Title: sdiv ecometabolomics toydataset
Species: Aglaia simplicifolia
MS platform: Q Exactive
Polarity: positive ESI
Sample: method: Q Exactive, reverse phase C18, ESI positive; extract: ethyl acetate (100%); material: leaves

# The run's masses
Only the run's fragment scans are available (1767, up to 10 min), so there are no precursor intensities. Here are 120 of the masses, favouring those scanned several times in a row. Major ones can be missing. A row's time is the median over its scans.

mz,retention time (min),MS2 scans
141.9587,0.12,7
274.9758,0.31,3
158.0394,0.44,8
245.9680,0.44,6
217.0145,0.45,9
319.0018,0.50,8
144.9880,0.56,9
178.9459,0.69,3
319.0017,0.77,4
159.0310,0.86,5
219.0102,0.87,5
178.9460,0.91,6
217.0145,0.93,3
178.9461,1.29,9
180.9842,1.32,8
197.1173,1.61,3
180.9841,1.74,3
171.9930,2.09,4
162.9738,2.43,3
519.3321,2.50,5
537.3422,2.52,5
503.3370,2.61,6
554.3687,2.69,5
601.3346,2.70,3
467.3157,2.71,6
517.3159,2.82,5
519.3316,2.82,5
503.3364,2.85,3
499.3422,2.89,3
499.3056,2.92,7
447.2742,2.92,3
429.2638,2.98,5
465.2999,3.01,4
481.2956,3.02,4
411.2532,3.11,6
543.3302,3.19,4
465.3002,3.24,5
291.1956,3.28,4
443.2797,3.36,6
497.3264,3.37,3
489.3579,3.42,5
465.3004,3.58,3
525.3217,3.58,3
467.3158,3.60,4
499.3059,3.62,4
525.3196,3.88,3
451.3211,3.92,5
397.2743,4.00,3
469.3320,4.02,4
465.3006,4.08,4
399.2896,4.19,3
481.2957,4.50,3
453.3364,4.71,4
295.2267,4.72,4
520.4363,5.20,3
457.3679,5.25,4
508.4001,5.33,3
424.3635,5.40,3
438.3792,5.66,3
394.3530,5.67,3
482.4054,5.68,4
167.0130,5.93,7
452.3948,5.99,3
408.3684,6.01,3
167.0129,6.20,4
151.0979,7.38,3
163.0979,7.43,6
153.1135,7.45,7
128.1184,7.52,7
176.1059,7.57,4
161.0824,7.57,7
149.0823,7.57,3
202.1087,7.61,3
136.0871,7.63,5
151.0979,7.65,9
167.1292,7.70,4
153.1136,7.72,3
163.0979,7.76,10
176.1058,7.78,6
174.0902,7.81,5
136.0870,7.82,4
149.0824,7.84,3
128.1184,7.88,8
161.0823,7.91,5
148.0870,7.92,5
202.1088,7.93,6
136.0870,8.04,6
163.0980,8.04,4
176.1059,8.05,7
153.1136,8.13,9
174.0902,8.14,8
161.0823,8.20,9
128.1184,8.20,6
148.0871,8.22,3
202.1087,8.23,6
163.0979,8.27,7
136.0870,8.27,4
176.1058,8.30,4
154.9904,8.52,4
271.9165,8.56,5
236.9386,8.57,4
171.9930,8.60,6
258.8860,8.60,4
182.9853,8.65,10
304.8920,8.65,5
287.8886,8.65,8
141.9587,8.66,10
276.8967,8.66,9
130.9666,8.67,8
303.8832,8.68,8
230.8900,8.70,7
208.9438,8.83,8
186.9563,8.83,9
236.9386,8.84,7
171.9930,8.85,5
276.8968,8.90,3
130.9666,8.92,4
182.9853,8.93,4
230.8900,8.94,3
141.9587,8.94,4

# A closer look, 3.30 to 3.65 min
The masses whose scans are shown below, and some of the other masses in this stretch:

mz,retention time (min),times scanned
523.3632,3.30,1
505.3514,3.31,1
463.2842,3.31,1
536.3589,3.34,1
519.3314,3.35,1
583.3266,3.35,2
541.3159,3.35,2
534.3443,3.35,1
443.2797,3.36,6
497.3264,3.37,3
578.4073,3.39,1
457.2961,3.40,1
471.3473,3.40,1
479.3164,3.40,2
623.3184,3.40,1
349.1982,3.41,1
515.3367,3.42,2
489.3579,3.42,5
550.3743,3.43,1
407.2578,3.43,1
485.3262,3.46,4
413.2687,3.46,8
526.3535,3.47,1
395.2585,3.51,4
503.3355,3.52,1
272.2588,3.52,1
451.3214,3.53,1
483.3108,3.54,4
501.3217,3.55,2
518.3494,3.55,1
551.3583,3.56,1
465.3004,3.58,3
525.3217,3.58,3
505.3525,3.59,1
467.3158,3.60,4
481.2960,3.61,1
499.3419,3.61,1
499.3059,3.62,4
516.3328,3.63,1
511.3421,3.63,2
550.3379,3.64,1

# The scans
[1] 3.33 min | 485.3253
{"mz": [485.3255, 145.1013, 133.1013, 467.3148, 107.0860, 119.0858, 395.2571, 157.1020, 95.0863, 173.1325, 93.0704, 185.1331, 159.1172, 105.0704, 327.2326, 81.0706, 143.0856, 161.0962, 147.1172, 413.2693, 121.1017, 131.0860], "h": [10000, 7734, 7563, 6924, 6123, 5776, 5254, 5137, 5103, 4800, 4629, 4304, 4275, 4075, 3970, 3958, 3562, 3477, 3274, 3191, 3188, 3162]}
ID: Ion formula probably C30H45O5+.
Assigned peaks:
- 81.0706 = C6H9+
- 93.0704 = C7H9+
- 95.0863 = C7H11+
- 105.0704 = C8H9+
- 107.0860 = C8H11+
- 119.0858 = C9H11+
- 121.1017 = C9H13+
- 131.0860 = C10H11+
- 143.0856 = C11H11+
- 145.1013 = C11H13+
- 147.1172 = C11H15+
- 157.1020 = C12H13+
- 159.1172 = C12H15+
- 161.0962 = C11H13O+
- 173.1325 = C13H17+
- 185.1331 = C14H17+
- 327.2326 = C22H31O2+ loss of C8H14O3
- 413.2693 = C26H37O4+ loss of C4H8O
- 485.3255 = C30H45O5+ (precursor)

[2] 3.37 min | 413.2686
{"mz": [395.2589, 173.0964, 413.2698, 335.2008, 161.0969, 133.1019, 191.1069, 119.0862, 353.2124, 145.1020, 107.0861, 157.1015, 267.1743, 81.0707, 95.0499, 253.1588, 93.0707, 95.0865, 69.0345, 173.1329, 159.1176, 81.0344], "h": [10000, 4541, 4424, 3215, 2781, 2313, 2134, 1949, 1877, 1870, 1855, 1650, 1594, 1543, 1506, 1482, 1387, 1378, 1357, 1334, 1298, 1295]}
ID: Composition C26H37O4+; not identified further.
Assigned peaks:
- 69.0345 = C4H5O+
- 81.0344 = C5H5O+
- 81.0707 = C6H9+
- 93.0707 = C7H9+
- 95.0499 = C6H7O+
- 95.0865 = C7H11+
- 107.0861 = C8H11+
- 119.0862 = C9H11+
- 145.1020 = C11H13+
- 157.1015 = C12H13+
- 159.1176 = C12H15+
- 161.0969 = C11H13O+
- 173.0964 = C12H13O+
- 173.1329 = C13H17+
- 191.1069 = C12H15O2+
- 253.1588 = C18H21O+ loss of C8H16O3
- 267.1743 = C19H23O+ loss of C7H14O3
- 335.2008 = C23H27O2+
- 353.2124 = C23H29O3+ loss of C3H8O
- 395.2589 = C26H35O3+ loss of H2O
- 413.2698 = C26H37O4+ (precursor)

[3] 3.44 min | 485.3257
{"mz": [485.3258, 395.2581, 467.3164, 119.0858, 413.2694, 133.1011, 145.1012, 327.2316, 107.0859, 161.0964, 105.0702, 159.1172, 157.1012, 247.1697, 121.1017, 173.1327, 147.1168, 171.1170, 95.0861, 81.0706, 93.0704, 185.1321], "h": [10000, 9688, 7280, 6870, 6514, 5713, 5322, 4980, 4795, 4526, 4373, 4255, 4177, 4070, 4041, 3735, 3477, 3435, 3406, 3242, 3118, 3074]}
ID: Composition C30H45O5+; not identified further.
Assigned peaks:
- 81.0706 = C6H9+
- 93.0704 = C7H9+
- 95.0861 = C7H11+
- 105.0702 = C8H9+
- 107.0859 = C8H11+
- 119.0858 = C9H11+
- 121.1017 = C9H13+
- 145.1012 = C11H13+
- 147.1168 = C11H15+
- 157.1012 = C12H13+
- 159.1172 = C12H15+
- 161.0964 = C11H13O+
- 171.1170 = C13H15+
- 173.1327 = C13H17+
- 185.1321 = C14H17+
- 247.1697 = C16H23O2+
- 327.2316 = C22H31O2+ loss of C8H14O3
- 395.2581 = C26H35O3+ loss of C4H10O2
- 413.2694 = C26H37O4+ loss of C4H8O
- 467.3164 = C30H43O4+ loss of H2O
- 485.3258 = C30H45O5+ (precursor)

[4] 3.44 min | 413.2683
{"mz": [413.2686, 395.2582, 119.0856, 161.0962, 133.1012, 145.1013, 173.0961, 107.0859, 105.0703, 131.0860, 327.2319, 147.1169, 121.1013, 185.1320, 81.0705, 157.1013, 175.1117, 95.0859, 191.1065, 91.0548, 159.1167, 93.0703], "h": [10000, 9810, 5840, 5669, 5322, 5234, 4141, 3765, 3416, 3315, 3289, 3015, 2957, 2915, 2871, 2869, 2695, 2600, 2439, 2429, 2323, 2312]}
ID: Composition C26H37O4+; not identified further.
Assigned peaks:
- 81.0705 = C6H9+
- 91.0548 = C7H7+
- 93.0703 = C7H9+
- 95.0859 = C7H11+
- 105.0703 = C8H9+
- 107.0859 = C8H11+
- 119.0856 = C9H11+
- 121.1013 = C9H13+
- 131.0860 = C10H11+
- 145.1013 = C11H13+
- 147.1169 = C11H15+
- 157.1013 = C12H13+
- 159.1167 = C12H15+
- 161.0962 = C11H13O+
- 173.0961 = C12H13O+
- 175.1117 = C12H15O+
- 191.1065 = C12H15O2+
- 327.2319 = C22H31O2+ loss of C4H6O2
- 395.2582 = C26H35O3+ loss of H2O
- 413.2686 = C26H37O4+ (precursor)

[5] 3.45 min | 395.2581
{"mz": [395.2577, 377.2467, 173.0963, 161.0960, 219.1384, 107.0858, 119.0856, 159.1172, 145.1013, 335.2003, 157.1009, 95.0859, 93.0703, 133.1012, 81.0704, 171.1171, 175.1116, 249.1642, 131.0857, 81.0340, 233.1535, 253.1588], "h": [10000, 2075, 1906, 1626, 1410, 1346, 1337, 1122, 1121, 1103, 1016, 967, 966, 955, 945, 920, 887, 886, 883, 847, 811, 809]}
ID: Composition C26H35O3+; not identified further.
Assigned peaks:
- 81.0340 = C5H5O+
- 81.0704 = C6H9+
- 93.0703 = C7H9+
- 95.0859 = C7H11+
- 107.0858 = C8H11+
- 119.0856 = C9H11+
- 131.0857 = C10H11+
- 145.1013 = C11H13+
- 157.1009 = C12H13+
- 159.1172 = C12H15+
- 161.0960 = C11H13O+
- 171.1171 = C13H15+
- 173.0963 = C12H13O+
- 175.1116 = C12H15O+
- 219.1384 = C14H19O2+ loss of C12H16O
- 233.1535 = C15H21O2+ loss of C11H14O
- 249.1642 = C19H21+ loss of C7H14O3
- 253.1588 = C18H21O+ loss of C8H14O2
- 335.2003 = C23H27O2+ loss of C3H8O
- 395.2577 = C26H35O3+ (precursor)

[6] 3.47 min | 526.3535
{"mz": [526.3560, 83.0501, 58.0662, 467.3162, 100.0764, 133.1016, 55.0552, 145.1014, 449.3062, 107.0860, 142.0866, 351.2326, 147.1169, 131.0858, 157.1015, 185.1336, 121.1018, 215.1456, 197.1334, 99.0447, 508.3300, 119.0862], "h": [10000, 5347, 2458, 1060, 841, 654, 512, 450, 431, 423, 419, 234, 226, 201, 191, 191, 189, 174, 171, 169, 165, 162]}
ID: Ion formula probably C32H48NO5+.
Assigned peaks:
- 55.0552 = C4H7+
- 58.0662 = C3H8N+
- 83.0501 = C5H7O+
- 100.0764 = C5H10NO+
- 107.0860 = C8H11+
- 142.0866 = C7H12NO2+
- 145.1014 = C11H13+
- 147.1169 = C11H15+
- 351.2326 = C24H31O2+ loss of C8H17NO3
- 449.3062 = C30H41O3+ loss of C2H7NO2
- 467.3162 = C30H43O4+ loss of C2H5NO
- 526.3560 = C32H48NO5+ (precursor)

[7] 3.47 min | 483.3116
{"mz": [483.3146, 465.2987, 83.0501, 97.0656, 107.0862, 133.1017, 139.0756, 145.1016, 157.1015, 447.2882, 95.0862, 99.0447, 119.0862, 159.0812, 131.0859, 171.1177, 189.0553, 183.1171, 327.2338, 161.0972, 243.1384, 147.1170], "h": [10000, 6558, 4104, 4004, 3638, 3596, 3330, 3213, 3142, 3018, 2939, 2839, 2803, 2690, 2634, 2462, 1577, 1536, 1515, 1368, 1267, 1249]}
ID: Composition C30H43O5+; not identified further.
Assigned peaks:
- 83.0501 = C5H7O+
- 95.0862 = C7H11+
- 97.0656 = C6H9O+
- 99.0447 = C5H7O2+
- 107.0862 = C8H11+
- 119.0862 = C9H11+
- 131.0859 = C10H11+
- 139.0756 = C8H11O2+
- 145.1016 = C11H13+
- 147.1170 = C11H15+
- 157.1015 = C12H13+
- 159.0812 = C11H11O+
- 161.0972 = C11H13O+
- 171.1177 = C13H15+
- 183.1171 = C14H15+
- 189.0553 = C11H9O3+
- 243.1384 = C16H19O2+
- 327.2338 = C22H31O2+ loss of C8H12O3
- 483.3146 = C30H43O5+ (precursor)

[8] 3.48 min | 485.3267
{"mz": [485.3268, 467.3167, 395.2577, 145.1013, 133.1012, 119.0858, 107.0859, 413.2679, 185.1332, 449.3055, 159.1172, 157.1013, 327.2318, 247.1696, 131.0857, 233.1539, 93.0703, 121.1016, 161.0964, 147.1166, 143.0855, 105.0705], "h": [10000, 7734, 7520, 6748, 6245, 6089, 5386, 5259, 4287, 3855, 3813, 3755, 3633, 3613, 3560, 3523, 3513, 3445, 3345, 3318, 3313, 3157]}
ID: Composition C30H45O5+; not identified further.
Assigned peaks:
- 93.0703 = C7H9+
- 105.0705 = C8H9+
- 107.0859 = C8H11+
- 119.0858 = C9H11+
- 121.1016 = C9H13+
- 131.0857 = C10H11+
- 143.0855 = C11H11+
- 145.1013 = C11H13+
- 147.1166 = C11H15+
- 157.1013 = C12H13+
- 159.1172 = C12H15+
- 161.0964 = C11H13O+
- 185.1332 = C14H17+
- 233.1539 = C15H21O2+
- 247.1696 = C16H23O2+
- 327.2318 = C22H31O2+ loss of C8H14O3
- 395.2577 = C26H35O3+ loss of C4H10O2
- 449.3055 = C30H41O3+ loss of 2 H2O
- 467.3167 = C30H43O4+ loss of H2O
- 485.3268 = C30H45O5+ (precursor)

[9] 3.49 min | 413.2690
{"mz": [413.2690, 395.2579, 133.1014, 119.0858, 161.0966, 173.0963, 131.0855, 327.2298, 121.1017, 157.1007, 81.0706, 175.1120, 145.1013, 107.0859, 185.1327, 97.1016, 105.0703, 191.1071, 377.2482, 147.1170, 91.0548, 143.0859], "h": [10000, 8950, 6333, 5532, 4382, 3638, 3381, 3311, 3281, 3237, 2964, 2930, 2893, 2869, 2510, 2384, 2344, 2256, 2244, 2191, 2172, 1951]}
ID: Composition C26H37O4+; not identified further.
Assigned peaks:
- 81.0706 = C6H9+
- 91.0548 = C7H7+
- 97.1016 = C7H13+
- 105.0703 = C8H9+
- 107.0859 = C8H11+
- 119.0858 = C9H11+
- 121.1017 = C9H13+
- 131.0855 = C10H11+
- 143.0859 = C11H11+
- 145.1013 = C11H13+
- 147.1170 = C11H15+
- 157.1007 = C12H13+
- 161.0966 = C11H13O+
- 173.0963 = C12H13O+
- 175.1120 = C12H15O+
- 185.1327 = C14H17+
- 191.1071 = C12H15O2+
- 377.2482 = C26H33O2+ loss of 2 H2O
- 395.2579 = C26H35O3+ loss of H2O
- 413.2690 = C26H37O4+ (precursor)

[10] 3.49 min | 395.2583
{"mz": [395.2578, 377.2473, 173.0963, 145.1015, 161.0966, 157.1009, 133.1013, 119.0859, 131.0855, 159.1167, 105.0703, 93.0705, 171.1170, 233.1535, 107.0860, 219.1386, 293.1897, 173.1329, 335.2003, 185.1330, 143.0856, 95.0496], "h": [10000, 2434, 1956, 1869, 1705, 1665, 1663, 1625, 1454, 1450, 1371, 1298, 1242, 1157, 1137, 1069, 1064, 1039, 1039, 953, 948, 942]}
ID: Composition C26H35O3+; not identified further.
Assigned peaks:
- 93.0705 = C7H9+
- 95.0496 = C6H7O+
- 105.0703 = C8H9+
- 107.0860 = C8H11+
- 119.0859 = C9H11+
- 131.0855 = C10H11+
- 143.0856 = C11H11+
- 145.1015 = C11H13+
- 157.1009 = C12H13+
- 159.1167 = C12H15+
- 161.0966 = C11H13O+
- 171.1170 = C13H15+
- 173.0963 = C12H13O+
- 173.1329 = C13H17+
- 185.1330 = C14H17+
- 219.1386 = C14H19O2+ loss of C12H16O
- 233.1535 = C15H21O2+ loss of C11H14O
- 293.1897 = C21H25O+ loss of C5H10O2
- 335.2003 = C23H27O2+ loss of C3H8O
- 377.2473 = C26H33O2+ loss of H2O
- 395.2578 = C26H35O3+ (precursor)

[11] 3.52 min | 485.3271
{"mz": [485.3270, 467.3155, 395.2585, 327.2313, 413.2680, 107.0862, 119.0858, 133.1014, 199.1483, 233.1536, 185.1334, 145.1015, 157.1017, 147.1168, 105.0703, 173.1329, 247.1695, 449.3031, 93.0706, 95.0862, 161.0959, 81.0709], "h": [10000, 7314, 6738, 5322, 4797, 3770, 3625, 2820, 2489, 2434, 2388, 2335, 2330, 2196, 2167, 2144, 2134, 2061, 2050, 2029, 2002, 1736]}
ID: Composition C30H45O5+; not identified further.
Assigned peaks:
- 81.0709 = C6H9+
- 93.0706 = C7H9+
- 95.0862 = C7H11+
- 105.0703 = C8H9+
- 107.0862 = C8H11+
- 119.0858 = C9H11+
- 145.1015 = C11H13+
- 147.1168 = C11H15+
- 157.1017 = C12H13+
- 161.0959 = C11H13O+
- 173.1329 = C13H17+
- 185.1334 = C14H17+
- 199.1483 = C15H19+
- 233.1536 = C15H21O2+
- 247.1695 = C16H23O2+
- 395.2585 = C26H35O3+ loss of C4H10O2
- 467.3155 = C30H43O4+ loss of H2O
- 485.3270 = C30H45O5+ (precursor)

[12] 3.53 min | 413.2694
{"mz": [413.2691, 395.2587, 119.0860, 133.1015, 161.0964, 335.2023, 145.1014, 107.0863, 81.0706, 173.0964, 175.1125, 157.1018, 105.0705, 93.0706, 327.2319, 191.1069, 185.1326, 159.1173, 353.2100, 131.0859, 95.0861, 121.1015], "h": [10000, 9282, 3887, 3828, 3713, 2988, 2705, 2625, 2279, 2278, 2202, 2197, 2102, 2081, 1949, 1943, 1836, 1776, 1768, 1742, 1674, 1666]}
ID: Composition C26H37O4+; not identified further.
Assigned peaks:
- 81.0706 = C6H9+
- 93.0706 = C7H9+
- 95.0861 = C7H11+
- 105.0705 = C8H9+
- 107.0863 = C8H11+
- 119.0860 = C9H11+
- 121.1015 = C9H13+
- 131.0859 = C10H11+
- 145.1014 = C11H13+
- 157.1018 = C12H13+
- 159.1173 = C12H15+
- 161.0964 = C11H13O+
- 173.0964 = C12H13O+
- 175.1125 = C12H15O+
- 185.1326 = C14H17+
- 191.1069 = C12H15O2+
- 327.2319 = C22H31O2+ loss of C4H6O2
- 335.2023 = C23H27O2+
- 395.2587 = C26H35O3+ loss of H2O
- 413.2691 = C26H37O4+ (precursor)

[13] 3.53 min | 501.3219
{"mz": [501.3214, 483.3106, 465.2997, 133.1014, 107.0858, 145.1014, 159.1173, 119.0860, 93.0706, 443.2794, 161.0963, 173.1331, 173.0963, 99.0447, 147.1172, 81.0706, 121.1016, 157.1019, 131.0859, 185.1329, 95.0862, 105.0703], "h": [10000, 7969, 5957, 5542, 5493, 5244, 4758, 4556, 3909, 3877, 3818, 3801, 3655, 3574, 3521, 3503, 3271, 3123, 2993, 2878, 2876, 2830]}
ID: Composition C30H45O6+; not identified further.
Assigned peaks:
- 81.0706 = C6H9+
- 93.0706 = C7H9+
- 95.0862 = C7H11+
- 99.0447 = C5H7O2+
- 105.0703 = C8H9+
- 107.0858 = C8H11+
- 119.0860 = C9H11+
- 121.1016 = C9H13+
- 131.0859 = C10H11+
- 145.1014 = C11H13+
- 147.1172 = C11H15+
- 157.1019 = C12H13+
- 159.1173 = C12H15+
- 161.0963 = C11H13O+
- 173.0963 = C12H13O+
- 173.1331 = C13H17+
- 185.1329 = C14H17+
- 443.2794 = C27H39O5+ loss of C3H6O
- 465.2997 = C30H41O4+ loss of 2 H2O
- 483.3106 = C30H43O5+ loss of H2O
- 501.3214 = C30H45O6+ (precursor)

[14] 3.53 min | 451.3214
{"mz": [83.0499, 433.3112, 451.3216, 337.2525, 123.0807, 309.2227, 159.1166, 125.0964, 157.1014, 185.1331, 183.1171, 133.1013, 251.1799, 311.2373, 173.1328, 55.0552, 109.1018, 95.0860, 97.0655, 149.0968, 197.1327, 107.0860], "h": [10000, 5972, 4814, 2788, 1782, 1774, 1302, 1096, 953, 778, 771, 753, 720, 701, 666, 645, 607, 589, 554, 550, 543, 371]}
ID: Ion formula probably C30H43O3+.
Assigned peaks:
- 55.0552 = C4H7+
- 83.0499 = C5H7O+
- 95.0860 = C7H11+
- 97.0655 = C6H9O+
- 109.1018 = C8H13+
- 123.0807 = C8H11O+
- 125.0964 = C8H13O+
- 149.0968 = C10H13O+
- 157.1014 = C12H13+
- 159.1166 = C12H15+
- 173.1328 = C13H17+
- 183.1171 = C14H15+
- 185.1331 = C14H17+
- 197.1327 = C15H17+
- 251.1799 = C19H23+
- 309.2227 = C22H29O+ loss of C8H14O2
- 311.2373 = C22H31O+ loss of C8H12O2
- 337.2525 = C24H33O+ loss of C6H10O2
- 433.3112 = C30H41O2+ loss of H2O
- 451.3216 = C30H43O3+ (precursor)

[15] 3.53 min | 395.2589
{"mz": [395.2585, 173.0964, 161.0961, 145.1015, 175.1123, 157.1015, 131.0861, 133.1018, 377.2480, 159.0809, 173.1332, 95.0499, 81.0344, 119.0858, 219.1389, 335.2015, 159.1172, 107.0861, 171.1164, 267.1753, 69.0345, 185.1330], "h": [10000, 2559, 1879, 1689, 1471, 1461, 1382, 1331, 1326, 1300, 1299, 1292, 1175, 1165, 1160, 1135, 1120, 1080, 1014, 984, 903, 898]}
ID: Composition C26H35O3+; not identified further.
Assigned peaks:
- 69.0345 = C4H5O+
- 81.0344 = C5H5O+
- 95.0499 = C6H7O+
- 107.0861 = C8H11+
- 119.0858 = C9H11+
- 131.0861 = C10H11+
- 145.1015 = C11H13+
- 157.1015 = C12H13+
- 159.0809 = C11H11O+
- 159.1172 = C12H15+
- 161.0961 = C11H13O+
- 171.1164 = C13H15+
- 173.0964 = C12H13O+
- 173.1332 = C13H17+
- 175.1123 = C12H15O+
- 185.1330 = C14H17+
- 219.1389 = C14H19O2+ loss of C12H16O
- 267.1753 = C19H23O+ loss of C7H12O2
- 335.2015 = C23H27O2+ loss of C3H8O
- 377.2480 = C26H33O2+ loss of H2O
- 395.2585 = C26H35O3+ (precursor)

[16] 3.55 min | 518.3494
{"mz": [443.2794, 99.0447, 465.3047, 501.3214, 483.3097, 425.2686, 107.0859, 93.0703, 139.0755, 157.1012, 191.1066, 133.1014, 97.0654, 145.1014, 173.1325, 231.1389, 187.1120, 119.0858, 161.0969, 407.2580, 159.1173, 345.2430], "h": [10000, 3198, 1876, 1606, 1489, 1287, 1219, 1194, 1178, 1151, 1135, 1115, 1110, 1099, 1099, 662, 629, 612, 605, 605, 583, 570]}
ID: Small ions: 173.1325 C13H17+, 159.1173 C12H15+, 157.1012 C12H13+, 145.1014 C11H13+, 119.0858 C9H11+, 107.0859 C8H11+, 99.0447 C5H7O2+, 97.0654 C6H9O+, 93.0703 C7H9+. Formula candidates: C30H48NO6+ 0.44.

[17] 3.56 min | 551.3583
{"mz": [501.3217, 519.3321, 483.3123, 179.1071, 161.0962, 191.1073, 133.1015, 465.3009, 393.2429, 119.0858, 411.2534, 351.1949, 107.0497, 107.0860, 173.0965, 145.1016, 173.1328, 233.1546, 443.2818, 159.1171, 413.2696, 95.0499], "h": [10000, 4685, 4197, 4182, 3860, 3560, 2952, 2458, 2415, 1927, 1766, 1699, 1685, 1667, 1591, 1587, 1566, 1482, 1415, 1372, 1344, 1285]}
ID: Likely formula C31H50O8 ([M+H]+, ion C31H51O8+).
Assigned peaks:
- 95.0499 = C6H7O+
- 107.0497 = C7H7O+
- 107.0860 = C8H11+
- 119.0858 = C9H11+
- 145.1016 = C11H13+
- 159.1171 = C12H15+
- 161.0962 = C11H13O+
- 173.0965 = C12H13O+
- 173.1328 = C13H17+
- 179.1071 = C11H15O2+
- 191.1073 = C12H15O2+
- 233.1546 = C15H21O2+
- 465.3009 = C30H41O4+
- 483.3123 = C30H43O5+
- 501.3217 = C30H45O6+
- 519.3321 = C30H47O7+ loss of CH4O

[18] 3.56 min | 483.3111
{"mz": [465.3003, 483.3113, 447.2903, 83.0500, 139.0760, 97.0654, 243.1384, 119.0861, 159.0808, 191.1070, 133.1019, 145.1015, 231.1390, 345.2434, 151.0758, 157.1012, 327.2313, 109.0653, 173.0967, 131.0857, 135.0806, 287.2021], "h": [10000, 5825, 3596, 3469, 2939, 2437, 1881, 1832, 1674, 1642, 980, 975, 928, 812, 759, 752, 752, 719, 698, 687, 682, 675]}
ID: Composition C30H43O5+; not identified further. Possibly formed in the source.
Assigned peaks:
- 83.0500 = C5H7O+
- 97.0654 = C6H9O+
- 109.0653 = C7H9O+
- 119.0861 = C9H11+
- 131.0857 = C10H11+
- 135.0806 = C9H11O+
- 139.0760 = C8H11O2+
- 145.1015 = C11H13+
- 151.0758 = C9H11O2+
- 157.1012 = C12H13+
- 159.0808 = C11H11O+
- 173.0967 = C12H13O+
- 191.1070 = C12H15O2+
- 231.1390 = C15H19O2+
- 243.1384 = C16H19O2+
- 287.2021 = C19H27O2+ loss of C11H16O3
- 345.2434 = C22H33O3+ loss of C8H10O2
- 447.2903 = C30H39O3+ loss of 2 H2O
- 465.3003 = C30H41O4+ loss of H2O
- 483.3113 = C30H43O5+ (precursor)

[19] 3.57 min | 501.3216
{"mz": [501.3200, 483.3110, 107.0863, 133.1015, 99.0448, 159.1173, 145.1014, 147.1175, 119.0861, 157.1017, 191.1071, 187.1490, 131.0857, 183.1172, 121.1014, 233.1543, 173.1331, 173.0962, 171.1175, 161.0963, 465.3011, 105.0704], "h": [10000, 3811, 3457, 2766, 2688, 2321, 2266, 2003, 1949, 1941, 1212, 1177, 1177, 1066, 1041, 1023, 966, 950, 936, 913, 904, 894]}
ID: Composition C30H45O6+; not identified further.
Assigned peaks:
- 99.0448 = C5H7O2+
- 105.0704 = C8H9+
- 107.0863 = C8H11+
- 119.0861 = C9H11+
- 121.1014 = C9H13+
- 131.0857 = C10H11+
- 145.1014 = C11H13+
- 147.1175 = C11H15+
- 157.1017 = C12H13+
- 159.1173 = C12H15+
- 161.0963 = C11H13O+
- 171.1175 = C13H15+
- 173.0962 = C12H13O+
- 173.1331 = C13H17+
- 183.1172 = C14H15+
- 187.1490 = C14H19+
- 191.1071 = C12H15O2+
- 233.1543 = C15H21O2+
- 465.3011 = C30H41O4+ loss of 2 H2O
- 483.3110 = C30H43O5+ loss of H2O
- 501.3200 = C30H45O6+ (precursor)

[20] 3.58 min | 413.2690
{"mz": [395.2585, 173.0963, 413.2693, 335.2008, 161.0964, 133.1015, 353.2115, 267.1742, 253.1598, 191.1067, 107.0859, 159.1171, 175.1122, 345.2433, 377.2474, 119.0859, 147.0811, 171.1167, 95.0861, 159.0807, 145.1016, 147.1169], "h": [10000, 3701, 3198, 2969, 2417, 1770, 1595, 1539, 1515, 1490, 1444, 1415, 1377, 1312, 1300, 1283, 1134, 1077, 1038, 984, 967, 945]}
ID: Composition C26H37O4+; not identified further.
Assigned peaks:
- 95.0861 = C7H11+
- 107.0859 = C8H11+
- 119.0859 = C9H11+
- 145.1016 = C11H13+
- 147.0811 = C10H11O+
- 147.1169 = C11H15+
- 159.0807 = C11H11O+
- 159.1171 = C12H15+
- 161.0964 = C11H13O+
- 171.1167 = C13H15+
- 173.0963 = C12H13O+
- 175.1122 = C12H15O+
- 191.1067 = C12H15O2+
- 253.1598 = C18H21O+ loss of C8H16O3
- 267.1742 = C19H23O+ loss of C7H14O3
- 335.2008 = C23H27O2+
- 345.2433 = C22H33O3+ loss of C4H4O
- 353.2115 = C23H29O3+ loss of C3H8O
- 377.2474 = C26H33O2+ loss of 2 H2O
- 395.2585 = C26H35O3+ loss of H2O
- 413.2693 = C26H37O4+ (precursor)

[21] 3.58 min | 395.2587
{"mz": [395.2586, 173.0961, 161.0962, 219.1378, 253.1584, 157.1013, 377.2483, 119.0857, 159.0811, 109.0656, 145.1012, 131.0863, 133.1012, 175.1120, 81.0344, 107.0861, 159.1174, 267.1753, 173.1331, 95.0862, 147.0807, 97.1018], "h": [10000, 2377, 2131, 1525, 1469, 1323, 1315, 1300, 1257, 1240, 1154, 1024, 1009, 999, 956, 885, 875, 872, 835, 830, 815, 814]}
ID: Composition C26H35O3+; not identified further.
Assigned peaks:
- 81.0344 = C5H5O+
- 95.0862 = C7H11+
- 97.1018 = C7H13+
- 107.0861 = C8H11+
- 109.0656 = C7H9O+
- 119.0857 = C9H11+
- 131.0863 = C10H11+
- 145.1012 = C11H13+
- 147.0807 = C10H11O+
- 157.1013 = C12H13+
- 159.0811 = C11H11O+
- 159.1174 = C12H15+
- 161.0962 = C11H13O+
- 173.0961 = C12H13O+
- 173.1331 = C13H17+
- 175.1120 = C12H15O+
- 219.1378 = C14H19O2+ loss of C12H16O
- 253.1584 = C18H21O+ loss of C8H14O2
- 267.1753 = C19H23O+ loss of C7H12O2
- 377.2483 = C26H33O2+ loss of H2O
- 395.2586 = C26H35O3+ (precursor)

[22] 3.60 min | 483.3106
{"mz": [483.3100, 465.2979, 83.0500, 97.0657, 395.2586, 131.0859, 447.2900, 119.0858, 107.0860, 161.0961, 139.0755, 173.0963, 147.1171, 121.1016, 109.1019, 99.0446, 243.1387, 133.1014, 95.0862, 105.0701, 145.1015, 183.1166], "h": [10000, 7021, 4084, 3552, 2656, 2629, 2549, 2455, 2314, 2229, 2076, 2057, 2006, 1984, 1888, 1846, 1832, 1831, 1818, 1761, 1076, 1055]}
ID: Composition C30H43O5+; not identified further.
Assigned peaks:
- 83.0500 = C5H7O+
- 95.0862 = C7H11+
- 97.0657 = C6H9O+
- 99.0446 = C5H7O2+
- 105.0701 = C8H9+
- 107.0860 = C8H11+
- 109.1019 = C8H13+
- 119.0858 = C9H11+
- 121.1016 = C9H13+
- 131.0859 = C10H11+
- 139.0755 = C8H11O2+
- 145.1015 = C11H13+
- 147.1171 = C11H15+
- 161.0961 = C11H13O+
- 173.0963 = C12H13O+
- 183.1166 = C14H15+
- 243.1387 = C16H19O2+
- 395.2586 = C26H35O3+ loss of C4H8O2
- 447.2900 = C30H39O3+ loss of 2 H2O
- 483.3100 = C30H43O5+ (precursor)

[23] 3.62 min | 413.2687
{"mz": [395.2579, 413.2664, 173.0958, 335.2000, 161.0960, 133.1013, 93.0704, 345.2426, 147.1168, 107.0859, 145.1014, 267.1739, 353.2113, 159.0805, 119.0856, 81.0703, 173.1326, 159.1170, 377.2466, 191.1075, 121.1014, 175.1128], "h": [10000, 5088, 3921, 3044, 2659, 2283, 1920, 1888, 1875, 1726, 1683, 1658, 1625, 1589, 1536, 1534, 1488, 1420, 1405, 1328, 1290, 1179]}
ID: Losses from the precursor: H2O to 395.2579. Small ions: 173.1326 C13H17+, 159.1170 C12H15+, 147.1168 C11H15+, 145.1014 C11H13+, 121.1014 C9H13+, 119.0856 C9H11+, 107.0859 C8H11+, 93.0704 C7H9+, 81.0703 C6H9+.

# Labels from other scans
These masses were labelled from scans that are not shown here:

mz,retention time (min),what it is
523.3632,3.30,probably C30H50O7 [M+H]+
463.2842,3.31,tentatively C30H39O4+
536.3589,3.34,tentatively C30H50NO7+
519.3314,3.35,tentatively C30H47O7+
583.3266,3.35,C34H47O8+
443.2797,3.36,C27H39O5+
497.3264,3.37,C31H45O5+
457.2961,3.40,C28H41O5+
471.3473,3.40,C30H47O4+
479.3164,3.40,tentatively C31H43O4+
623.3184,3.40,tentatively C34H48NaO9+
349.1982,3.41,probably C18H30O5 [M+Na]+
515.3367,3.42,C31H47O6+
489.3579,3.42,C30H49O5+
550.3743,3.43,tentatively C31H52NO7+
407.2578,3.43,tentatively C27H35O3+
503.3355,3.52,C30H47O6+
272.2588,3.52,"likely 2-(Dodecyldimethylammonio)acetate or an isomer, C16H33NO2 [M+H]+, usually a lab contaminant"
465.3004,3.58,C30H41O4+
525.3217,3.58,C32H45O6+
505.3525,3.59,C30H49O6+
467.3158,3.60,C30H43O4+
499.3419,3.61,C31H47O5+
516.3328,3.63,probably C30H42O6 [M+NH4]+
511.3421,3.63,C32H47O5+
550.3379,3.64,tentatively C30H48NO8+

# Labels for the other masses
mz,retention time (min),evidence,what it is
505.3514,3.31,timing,probably [M+H-H2O]+ of the molecule that gives 523.3632 (C30H50O7)
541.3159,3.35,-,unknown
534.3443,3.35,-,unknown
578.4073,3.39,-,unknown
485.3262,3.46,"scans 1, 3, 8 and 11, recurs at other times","tentatively C30H45O5+ (perhaps background, or a peak's tail)"
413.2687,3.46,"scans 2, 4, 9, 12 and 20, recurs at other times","C26H37O4+ (perhaps background, or a peak's tail)"
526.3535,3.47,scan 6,tentatively C32H48NO5+
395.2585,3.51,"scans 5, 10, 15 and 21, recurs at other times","C26H35O3+ (perhaps background, or a peak's tail)"
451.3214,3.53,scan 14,tentatively C30H43O3+
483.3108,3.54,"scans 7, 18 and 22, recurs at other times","C30H43O5+ (perhaps background, or a peak's tail)"
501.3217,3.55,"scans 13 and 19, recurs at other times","C30H45O6+ (perhaps background, or a peak's tail)"
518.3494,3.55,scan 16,unknown
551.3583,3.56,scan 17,probably C31H50O8 [M+H]+
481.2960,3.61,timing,probably [M+H-H2O]+ of the molecule that gives 516.3328 (C30H42O6)
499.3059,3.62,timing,probably [M+H]+ of the molecule that gives 516.3328 (C30H42O6)

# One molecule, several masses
- At 3.30 min, 2 masses probably come from one molecule, C30H50O7: 523.3632 [M+H]+ and 505.3514 [M+H-H2O]+.
- At 3.63 min, 3 masses probably come from one molecule, C30H42O6: 516.3328 [M+NH4]+, 499.3059 [M+H]+ and 481.2960 [M+H-H2O]+.